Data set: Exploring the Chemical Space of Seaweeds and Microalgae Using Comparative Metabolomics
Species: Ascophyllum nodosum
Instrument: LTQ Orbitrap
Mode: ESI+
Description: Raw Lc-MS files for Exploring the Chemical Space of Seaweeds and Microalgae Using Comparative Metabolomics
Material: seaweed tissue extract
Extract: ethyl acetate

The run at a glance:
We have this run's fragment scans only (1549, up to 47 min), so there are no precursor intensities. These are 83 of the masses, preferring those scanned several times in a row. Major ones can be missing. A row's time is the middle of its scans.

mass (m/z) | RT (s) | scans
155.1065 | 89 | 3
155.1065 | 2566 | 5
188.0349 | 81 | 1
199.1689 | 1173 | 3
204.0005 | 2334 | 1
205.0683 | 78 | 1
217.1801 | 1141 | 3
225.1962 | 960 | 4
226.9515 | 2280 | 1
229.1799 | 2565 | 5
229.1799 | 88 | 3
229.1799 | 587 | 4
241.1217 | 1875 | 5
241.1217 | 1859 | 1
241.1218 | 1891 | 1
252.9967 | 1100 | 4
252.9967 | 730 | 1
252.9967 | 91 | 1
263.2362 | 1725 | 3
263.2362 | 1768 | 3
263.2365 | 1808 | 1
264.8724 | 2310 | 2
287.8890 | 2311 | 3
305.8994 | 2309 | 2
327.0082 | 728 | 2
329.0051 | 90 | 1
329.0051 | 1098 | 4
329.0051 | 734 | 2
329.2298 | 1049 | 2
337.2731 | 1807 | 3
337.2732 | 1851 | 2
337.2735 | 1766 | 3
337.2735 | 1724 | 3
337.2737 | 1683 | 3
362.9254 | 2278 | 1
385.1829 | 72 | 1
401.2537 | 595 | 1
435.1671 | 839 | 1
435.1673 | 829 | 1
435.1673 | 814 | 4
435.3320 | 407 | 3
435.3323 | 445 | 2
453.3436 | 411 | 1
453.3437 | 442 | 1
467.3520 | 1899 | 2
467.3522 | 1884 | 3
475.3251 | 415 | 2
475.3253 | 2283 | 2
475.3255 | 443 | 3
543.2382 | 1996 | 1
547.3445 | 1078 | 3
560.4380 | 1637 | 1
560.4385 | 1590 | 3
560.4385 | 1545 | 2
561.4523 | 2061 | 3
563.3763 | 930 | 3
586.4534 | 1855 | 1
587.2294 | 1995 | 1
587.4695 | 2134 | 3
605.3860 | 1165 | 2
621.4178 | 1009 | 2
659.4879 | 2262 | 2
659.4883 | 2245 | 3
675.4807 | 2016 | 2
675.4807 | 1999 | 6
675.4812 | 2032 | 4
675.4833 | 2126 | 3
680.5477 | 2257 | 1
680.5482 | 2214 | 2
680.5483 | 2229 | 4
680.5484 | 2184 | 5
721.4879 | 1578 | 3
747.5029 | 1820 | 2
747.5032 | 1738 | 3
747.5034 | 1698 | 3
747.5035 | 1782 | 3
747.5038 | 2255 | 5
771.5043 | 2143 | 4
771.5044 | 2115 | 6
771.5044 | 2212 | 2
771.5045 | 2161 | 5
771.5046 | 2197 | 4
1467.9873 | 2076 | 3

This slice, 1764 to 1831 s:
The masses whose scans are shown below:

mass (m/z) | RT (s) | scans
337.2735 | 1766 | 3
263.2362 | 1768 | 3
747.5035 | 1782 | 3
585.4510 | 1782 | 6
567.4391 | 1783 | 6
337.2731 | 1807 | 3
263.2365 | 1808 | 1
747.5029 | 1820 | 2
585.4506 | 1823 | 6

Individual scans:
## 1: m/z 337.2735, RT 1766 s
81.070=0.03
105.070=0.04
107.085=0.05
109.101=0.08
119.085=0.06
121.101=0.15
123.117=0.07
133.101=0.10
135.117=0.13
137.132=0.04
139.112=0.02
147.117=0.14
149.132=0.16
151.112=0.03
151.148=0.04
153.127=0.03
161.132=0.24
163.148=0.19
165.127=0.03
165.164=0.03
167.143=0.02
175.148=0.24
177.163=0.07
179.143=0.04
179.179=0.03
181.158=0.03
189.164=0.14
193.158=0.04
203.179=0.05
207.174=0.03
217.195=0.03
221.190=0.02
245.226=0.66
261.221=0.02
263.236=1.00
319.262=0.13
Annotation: The ion is C21H37O3+. Confidence 1.00. Class: Fatty Acyls.
Peaks:
105.070 = C8H9+
107.085 = C8H11+
109.101 = C8H13+
119.085 = C9H11+
121.101 = C9H13+
123.117 = C9H15+
133.101 = C10H13+
135.117 = C10H15+
137.132 = C10H17+
147.117 = C11H15+
149.132 = C11H17+
151.148 = C11H19+
161.132 = C12H17+
163.148 = C12H19+
175.148 = C13H19+
177.163 = C13H21+
179.143 = C12H19O+
189.164 = C14H21+
203.179 = C15H23+
245.226 = C18H29+ loss of C3H8O3
263.236 = C18H31O+ loss of C3H6O2
319.262 = C21H35O2+ loss of H2O

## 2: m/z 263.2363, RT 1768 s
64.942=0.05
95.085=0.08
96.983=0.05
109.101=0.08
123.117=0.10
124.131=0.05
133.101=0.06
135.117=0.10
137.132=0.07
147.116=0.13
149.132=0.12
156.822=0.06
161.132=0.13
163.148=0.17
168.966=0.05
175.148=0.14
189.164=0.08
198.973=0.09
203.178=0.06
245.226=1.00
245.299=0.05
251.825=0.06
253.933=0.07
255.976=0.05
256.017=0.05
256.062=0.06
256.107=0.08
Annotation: Precursor ion composition C18H31O+; no structure assigned.
Peaks:
95.085 = C7H11+
109.101 = C8H13+
123.117 = C9H15+
133.101 = C10H13+
135.117 = C10H15+
137.132 = C10H17+
147.116 = C11H15+
149.132 = C11H17+
161.132 = C12H17+
163.148 = C12H19+
175.148 = C13H19+ loss of C5H12O
189.164 = C14H21+ loss of C4H10O
245.226 = C18H29+ loss of H2O

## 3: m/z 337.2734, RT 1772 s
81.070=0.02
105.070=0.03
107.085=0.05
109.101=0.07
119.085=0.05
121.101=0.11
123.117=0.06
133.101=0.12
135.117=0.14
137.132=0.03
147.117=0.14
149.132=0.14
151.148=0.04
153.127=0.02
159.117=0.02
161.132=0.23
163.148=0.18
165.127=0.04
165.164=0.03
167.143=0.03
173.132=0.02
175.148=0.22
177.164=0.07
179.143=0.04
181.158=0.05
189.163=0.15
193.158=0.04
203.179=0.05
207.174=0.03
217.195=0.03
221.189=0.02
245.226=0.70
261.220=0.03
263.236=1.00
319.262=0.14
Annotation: The ion is C21H37O3+. Confidence 1.00. Class: Fatty Acyls.
Peaks:
107.085 = C8H11+
109.101 = C8H13+
119.085 = C9H11+
121.101 = C9H13+
123.117 = C9H15+
133.101 = C10H13+
135.117 = C10H15+
147.117 = C11H15+
149.132 = C11H17+
161.132 = C12H17+
163.148 = C12H19+
175.148 = C13H19+
177.164 = C13H21+
181.158 = C12H21O+
189.163 = C14H21+
203.179 = C15H23+
245.226 = C18H29+ loss of C3H8O3
263.236 = C18H31O+ loss of C3H6O2
319.262 = C21H35O2+ loss of H2O

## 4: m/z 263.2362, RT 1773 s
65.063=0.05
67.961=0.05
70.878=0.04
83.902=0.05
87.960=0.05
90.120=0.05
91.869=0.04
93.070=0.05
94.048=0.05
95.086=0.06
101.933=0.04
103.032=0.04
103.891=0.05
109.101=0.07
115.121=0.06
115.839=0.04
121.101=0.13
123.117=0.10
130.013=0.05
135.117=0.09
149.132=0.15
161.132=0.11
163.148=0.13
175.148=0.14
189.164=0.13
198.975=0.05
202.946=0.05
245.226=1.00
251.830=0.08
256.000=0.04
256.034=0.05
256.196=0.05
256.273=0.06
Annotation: Precursor ion composition C18H31O+; no structure assigned.
Peaks:
93.070 = C7H9+
95.086 = C7H11+
109.101 = C8H13+
121.101 = C9H13+
123.117 = C9H15+
135.117 = C10H15+
149.132 = C11H17+
161.132 = C12H17+
163.148 = C12H19+
175.148 = C13H19+ loss of C5H12O
189.164 = C14H21+ loss of C4H10O
245.226 = C18H29+ loss of H2O

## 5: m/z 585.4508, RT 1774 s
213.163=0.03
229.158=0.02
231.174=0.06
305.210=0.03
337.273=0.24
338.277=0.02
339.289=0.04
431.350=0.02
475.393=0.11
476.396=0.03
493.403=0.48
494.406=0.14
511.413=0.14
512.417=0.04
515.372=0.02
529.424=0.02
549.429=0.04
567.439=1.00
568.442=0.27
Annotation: Precursor ion composition C37H61O5+; no structure assigned.
Peaks:
231.174 = C16H23O+
337.273 = C21H37O3+
339.289 = C21H39O3+
475.393 = C34H51O+
493.403 = C34H53O2+ loss of C3H8O3
511.413 = C34H55O3+ loss of C3H6O2
567.439 = C37H59O4+ loss of H2O

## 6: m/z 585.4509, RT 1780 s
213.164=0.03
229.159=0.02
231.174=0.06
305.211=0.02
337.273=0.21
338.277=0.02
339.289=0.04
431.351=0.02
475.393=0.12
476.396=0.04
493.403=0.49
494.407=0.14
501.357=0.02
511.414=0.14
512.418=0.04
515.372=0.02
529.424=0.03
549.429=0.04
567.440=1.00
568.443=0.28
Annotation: Precursor ion composition C37H61O5+; no structure assigned.
Peaks:
231.174 = C16H23O+
337.273 = C21H37O3+
339.289 = C21H39O3+
475.393 = C34H51O+
493.403 = C34H53O2+ loss of C3H8O3
511.414 = C34H55O3+ loss of C3H6O2
549.429 = C37H57O3+ loss of 2 H2O
567.440 = C37H59O4+ loss of H2O

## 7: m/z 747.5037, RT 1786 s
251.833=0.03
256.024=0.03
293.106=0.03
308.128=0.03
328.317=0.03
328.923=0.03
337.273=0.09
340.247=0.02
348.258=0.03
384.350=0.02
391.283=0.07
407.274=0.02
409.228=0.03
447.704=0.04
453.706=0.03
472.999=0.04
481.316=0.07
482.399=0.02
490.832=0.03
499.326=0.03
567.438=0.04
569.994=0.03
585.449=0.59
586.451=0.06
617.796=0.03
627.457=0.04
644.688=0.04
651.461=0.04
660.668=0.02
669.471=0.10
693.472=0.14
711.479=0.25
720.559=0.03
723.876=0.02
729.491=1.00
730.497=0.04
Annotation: Precursor loses 3 H2O to 693.472. Candidate ion formulas, none certain: C41H72NaO10+ 0.38.

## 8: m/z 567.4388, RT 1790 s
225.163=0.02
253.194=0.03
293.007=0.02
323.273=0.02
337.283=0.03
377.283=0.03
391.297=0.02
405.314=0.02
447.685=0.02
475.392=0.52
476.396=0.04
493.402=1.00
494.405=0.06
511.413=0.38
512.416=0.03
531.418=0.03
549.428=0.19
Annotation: Precursor loses H2O to 549.428. Candidate ion formulas, none certain: C35H60NaO4+ 0.22.

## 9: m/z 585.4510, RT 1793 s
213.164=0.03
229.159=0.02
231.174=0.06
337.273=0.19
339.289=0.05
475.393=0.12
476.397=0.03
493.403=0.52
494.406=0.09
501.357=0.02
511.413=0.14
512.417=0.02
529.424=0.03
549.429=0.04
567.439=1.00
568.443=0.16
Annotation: Level 4: C37H61O5+.
Peaks:
231.174 = C16H23O+
337.273 = C21H37O3+
339.289 = C21H39O3+
475.393 = C34H51O+
493.403 = C34H53O2+ loss of C3H8O3
511.413 = C34H55O3+ loss of C3H6O2
549.429 = C37H57O3+ loss of 2 H2O
567.439 = C37H59O4+ loss of H2O

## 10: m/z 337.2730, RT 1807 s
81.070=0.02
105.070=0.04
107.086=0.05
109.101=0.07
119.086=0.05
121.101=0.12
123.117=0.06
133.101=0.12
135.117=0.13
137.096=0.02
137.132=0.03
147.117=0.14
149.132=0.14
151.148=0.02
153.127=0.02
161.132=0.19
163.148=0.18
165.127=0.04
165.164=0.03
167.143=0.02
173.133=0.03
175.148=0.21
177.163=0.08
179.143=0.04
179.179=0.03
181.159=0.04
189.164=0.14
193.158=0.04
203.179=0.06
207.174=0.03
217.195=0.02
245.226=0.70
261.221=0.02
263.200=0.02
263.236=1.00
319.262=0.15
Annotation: C21H37O3+; most likely C21H36O3 as [M+H]+. No structure assigned. Confidence 0.87. Class: Fatty Acyls.
Peaks:
105.070 = C8H9+
107.086 = C8H11+
109.101 = C8H13+
119.086 = C9H11+
121.101 = C9H13+
123.117 = C9H15+
133.101 = C10H13+
135.117 = C10H15+
147.117 = C11H15+
149.132 = C11H17+
161.132 = C12H17+
163.148 = C12H19+
175.148 = C13H19+
177.163 = C13H21+
179.143 = C12H19O+
189.164 = C14H21+
193.158 = C13H21O+
203.179 = C15H23+
245.226 = C18H29+ loss of C3H8O3
263.236 = C18H31O+ loss of C3H6O2
319.262 = C21H35O2+ loss of H2O

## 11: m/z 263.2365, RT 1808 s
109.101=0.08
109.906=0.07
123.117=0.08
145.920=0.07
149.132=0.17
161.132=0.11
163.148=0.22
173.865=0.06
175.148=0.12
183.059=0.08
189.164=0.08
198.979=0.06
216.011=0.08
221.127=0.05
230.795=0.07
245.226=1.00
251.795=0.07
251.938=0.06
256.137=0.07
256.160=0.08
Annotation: The ion is C18H31O+. Confidence 0.97.
Peaks:
109.101 = C8H13+
123.117 = C9H15+
149.132 = C11H17+
161.132 = C12H17+
163.148 = C12H19+
175.148 = C13H19+ loss of C5H12O
189.164 = C14H21+ loss of C4H10O
245.226 = C18H29+ loss of H2O

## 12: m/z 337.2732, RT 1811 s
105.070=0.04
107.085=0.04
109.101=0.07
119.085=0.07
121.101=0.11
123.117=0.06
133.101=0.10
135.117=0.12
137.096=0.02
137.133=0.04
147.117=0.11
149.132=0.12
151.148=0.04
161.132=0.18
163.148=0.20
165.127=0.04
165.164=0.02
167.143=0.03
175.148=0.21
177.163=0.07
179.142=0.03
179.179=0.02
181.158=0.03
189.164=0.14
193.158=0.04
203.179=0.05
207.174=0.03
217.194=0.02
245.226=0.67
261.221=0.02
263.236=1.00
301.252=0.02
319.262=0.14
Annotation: The ion is C21H37O3+. Confidence 1.00. Class: Fatty Acyls.
Peaks:
105.070 = C8H9+
109.101 = C8H13+
119.085 = C9H11+
121.101 = C9H13+
123.117 = C9H15+
133.101 = C10H13+
135.117 = C10H15+
137.133 = C10H17+
147.117 = C11H15+
149.132 = C11H17+
161.132 = C12H17+
163.148 = C12H19+
165.127 = C11H17O+
175.148 = C13H19+
177.163 = C13H21+
189.164 = C14H21+
203.179 = C15H23+
245.226 = C18H29+ loss of C3H8O3
263.236 = C18H31O+ loss of C3H6O2
319.262 = C21H35O2+ loss of H2O

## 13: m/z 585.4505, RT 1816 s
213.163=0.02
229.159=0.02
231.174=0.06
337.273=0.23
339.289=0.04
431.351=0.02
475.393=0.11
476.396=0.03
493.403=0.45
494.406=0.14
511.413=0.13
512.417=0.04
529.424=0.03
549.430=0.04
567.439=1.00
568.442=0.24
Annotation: Level 4: C37H61O5+.
Peaks:
231.174 = C16H23O+
337.273 = C21H37O3+
339.289 = C21H39O3+
475.393 = C34H51O+
493.403 = C34H53O2+ loss of C3H8O3
511.413 = C34H55O3+ loss of C3H6O2
567.439 = C37H59O4+ loss of H2O

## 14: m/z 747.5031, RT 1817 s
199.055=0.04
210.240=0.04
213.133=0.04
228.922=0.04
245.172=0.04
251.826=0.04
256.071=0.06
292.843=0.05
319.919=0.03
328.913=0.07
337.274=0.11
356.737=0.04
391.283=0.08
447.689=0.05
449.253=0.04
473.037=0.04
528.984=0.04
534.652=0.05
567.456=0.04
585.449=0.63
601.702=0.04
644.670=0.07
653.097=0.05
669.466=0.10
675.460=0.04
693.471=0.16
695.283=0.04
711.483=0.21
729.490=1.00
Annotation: Precursor loses 2 H2O to 711.483, 3 H2O to 693.471, C6H10O5 to 585.449.

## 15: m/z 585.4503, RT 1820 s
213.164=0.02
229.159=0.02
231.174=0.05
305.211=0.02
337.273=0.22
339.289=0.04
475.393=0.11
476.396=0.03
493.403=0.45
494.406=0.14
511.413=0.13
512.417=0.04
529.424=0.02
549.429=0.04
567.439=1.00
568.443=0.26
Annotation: Precursor loses H2O to 567.439. Candidate ion formulas, none certain: C37H61O5+ 0.88. Under C37H61O5+: assigned product ions: 567.439 C37H59O4+, 511.413 C34H55O3+, 493.403 C34H53O2+, 475.393 C34H51O+, 337.273 C21H37O3+, 231.174 C16H23O+.

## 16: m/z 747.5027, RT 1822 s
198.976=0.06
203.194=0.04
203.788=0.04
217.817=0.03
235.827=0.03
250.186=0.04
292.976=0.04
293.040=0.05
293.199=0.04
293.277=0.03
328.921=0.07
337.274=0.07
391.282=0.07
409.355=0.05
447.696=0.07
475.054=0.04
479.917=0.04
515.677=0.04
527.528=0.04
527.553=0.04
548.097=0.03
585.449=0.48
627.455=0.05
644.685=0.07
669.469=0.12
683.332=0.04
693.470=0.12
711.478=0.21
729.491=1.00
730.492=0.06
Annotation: Precursor loses H2O to 729.491, 3 H2O to 693.470, C6H10O5 to 585.449.

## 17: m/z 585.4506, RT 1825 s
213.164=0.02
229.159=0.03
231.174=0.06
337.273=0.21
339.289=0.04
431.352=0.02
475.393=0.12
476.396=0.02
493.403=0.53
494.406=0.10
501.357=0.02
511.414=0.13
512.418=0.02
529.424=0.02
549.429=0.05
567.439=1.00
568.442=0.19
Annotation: Precursor ion composition C37H61O5+; no structure assigned.
Peaks:
231.174 = C16H23O+
337.273 = C21H37O3+
339.289 = C21H39O3+
475.393 = C34H51O+
493.403 = C34H53O2+ loss of C3H8O3
511.414 = C34H55O3+ loss of C3H6O2
549.429 = C37H57O3+ loss of 2 H2O
567.439 = C37H59O4+ loss of H2O

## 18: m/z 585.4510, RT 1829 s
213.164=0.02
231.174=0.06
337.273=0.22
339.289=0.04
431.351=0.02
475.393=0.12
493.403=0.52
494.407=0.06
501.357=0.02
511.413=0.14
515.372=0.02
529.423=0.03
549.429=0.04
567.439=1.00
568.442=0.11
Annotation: Level 4: C37H61O5+.
Peaks:
231.174 = C16H23O+
337.273 = C21H37O3+
339.289 = C21H39O3+
475.393 = C34H51O+
493.403 = C34H53O2+ loss of C3H8O3
511.413 = C34H55O3+ loss of C3H6O2
549.429 = C37H57O3+ loss of 2 H2O
567.439 = C37H59O4+ loss of H2O

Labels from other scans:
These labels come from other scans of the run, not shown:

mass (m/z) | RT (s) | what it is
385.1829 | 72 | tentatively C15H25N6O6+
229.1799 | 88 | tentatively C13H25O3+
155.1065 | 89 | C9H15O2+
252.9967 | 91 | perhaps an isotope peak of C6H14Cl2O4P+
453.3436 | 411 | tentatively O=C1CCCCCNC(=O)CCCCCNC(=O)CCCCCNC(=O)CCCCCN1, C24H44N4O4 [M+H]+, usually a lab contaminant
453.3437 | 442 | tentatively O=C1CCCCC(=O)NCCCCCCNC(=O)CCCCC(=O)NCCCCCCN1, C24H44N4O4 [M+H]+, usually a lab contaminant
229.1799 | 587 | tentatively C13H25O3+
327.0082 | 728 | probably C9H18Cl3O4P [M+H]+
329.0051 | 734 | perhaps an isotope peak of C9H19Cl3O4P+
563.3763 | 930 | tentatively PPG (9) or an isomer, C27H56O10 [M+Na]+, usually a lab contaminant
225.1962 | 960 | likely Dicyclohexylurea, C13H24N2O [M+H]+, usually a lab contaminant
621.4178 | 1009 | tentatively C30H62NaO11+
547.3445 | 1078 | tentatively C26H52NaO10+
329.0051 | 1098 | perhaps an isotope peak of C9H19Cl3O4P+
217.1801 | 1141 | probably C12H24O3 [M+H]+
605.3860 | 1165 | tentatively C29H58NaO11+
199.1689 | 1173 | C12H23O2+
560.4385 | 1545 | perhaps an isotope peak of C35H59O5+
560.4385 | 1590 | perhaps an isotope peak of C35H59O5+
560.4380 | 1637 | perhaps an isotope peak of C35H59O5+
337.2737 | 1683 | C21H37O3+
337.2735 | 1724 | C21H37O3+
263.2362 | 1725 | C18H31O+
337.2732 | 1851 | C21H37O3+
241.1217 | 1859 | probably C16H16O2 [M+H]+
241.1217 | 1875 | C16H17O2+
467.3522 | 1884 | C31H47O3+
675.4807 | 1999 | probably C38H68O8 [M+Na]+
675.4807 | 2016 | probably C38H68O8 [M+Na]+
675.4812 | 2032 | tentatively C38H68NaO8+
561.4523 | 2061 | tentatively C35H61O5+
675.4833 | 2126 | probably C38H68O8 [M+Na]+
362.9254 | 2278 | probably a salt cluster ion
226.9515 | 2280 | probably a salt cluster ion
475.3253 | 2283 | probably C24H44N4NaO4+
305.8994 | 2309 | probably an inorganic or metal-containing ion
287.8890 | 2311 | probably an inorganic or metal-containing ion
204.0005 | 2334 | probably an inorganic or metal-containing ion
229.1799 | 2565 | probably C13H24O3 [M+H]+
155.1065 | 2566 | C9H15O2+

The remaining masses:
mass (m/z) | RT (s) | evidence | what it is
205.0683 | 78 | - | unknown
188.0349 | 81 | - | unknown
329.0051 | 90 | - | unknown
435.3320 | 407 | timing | probably [M+H-H2O]+ of the molecule that gives 453.3436 (tentatively O=C1CCCCCNC(=O)CCCCCNC(=O)CCCCCNC(=O)CCCCCN1), usually a lab contaminant
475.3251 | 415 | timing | probably [M+Na]+ of the molecule that gives 453.3436 (tentatively O=C1CCCCCNC(=O)CCCCCNC(=O)CCCCCNC(=O)CCCCCN1), usually a lab contaminant
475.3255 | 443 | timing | probably [M+Na]+ of the molecule that gives 453.3437 (tentatively O=C1CCCCC(=O)NCCCCCCNC(=O)CCCCC(=O)NCCCCCCN1), usually a lab contaminant
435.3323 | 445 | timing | probably [M+H-H2O]+ of the molecule that gives 453.3437 (tentatively O=C1CCCCC(=O)NCCCCCCNC(=O)CCCCC(=O)NCCCCCCN1), usually a lab contaminant
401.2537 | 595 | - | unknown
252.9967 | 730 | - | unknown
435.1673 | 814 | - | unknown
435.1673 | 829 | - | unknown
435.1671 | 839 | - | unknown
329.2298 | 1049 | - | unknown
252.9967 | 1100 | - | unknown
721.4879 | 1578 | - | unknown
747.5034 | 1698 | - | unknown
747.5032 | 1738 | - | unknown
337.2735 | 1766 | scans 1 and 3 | C21H37O3+
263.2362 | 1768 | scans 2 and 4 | C18H31O+
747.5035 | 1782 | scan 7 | unknown
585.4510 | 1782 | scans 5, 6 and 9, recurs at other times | C37H61O5+ (perhaps background, or a peak's tail)
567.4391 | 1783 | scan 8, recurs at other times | unknown (perhaps background, or a peak's tail)
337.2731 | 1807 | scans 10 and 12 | probably C21H36O3 [M+H]+
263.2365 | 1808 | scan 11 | C18H31O+
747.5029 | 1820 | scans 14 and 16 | unknown
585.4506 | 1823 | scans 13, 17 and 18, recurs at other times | C37H61O5+ (perhaps background, or a peak's tail)
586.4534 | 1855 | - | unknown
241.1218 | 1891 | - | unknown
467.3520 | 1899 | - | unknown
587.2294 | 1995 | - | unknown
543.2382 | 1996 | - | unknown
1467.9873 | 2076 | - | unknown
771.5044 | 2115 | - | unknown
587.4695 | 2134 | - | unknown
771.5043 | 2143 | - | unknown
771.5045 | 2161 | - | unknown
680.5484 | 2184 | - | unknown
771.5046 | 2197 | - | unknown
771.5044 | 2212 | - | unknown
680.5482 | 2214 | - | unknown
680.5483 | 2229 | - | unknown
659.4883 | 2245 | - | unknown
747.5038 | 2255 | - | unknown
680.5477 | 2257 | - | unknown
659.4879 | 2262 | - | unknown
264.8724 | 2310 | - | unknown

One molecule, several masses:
- At 411 s, 3 masses probably come from one molecule, tentatively O=C1CCCCCNC(=O)CCCCCNC(=O)CCCCCNC(=O)CCCCCN1 (C24H44N4O4), usually a lab contaminant: 453.3436 [M+H]+, 475.3251 [M+Na]+ and 435.3320 [M+H-H2O]+.
- At 442 s, 3 masses probably come from one molecule, tentatively O=C1CCCCC(=O)NCCCCCCNC(=O)CCCCC(=O)NCCCCCCN1 (C24H44N4O4), usually a lab contaminant: 453.3437 [M+H]+, 475.3255 [M+Na]+ and 435.3323 [M+H-H2O]+.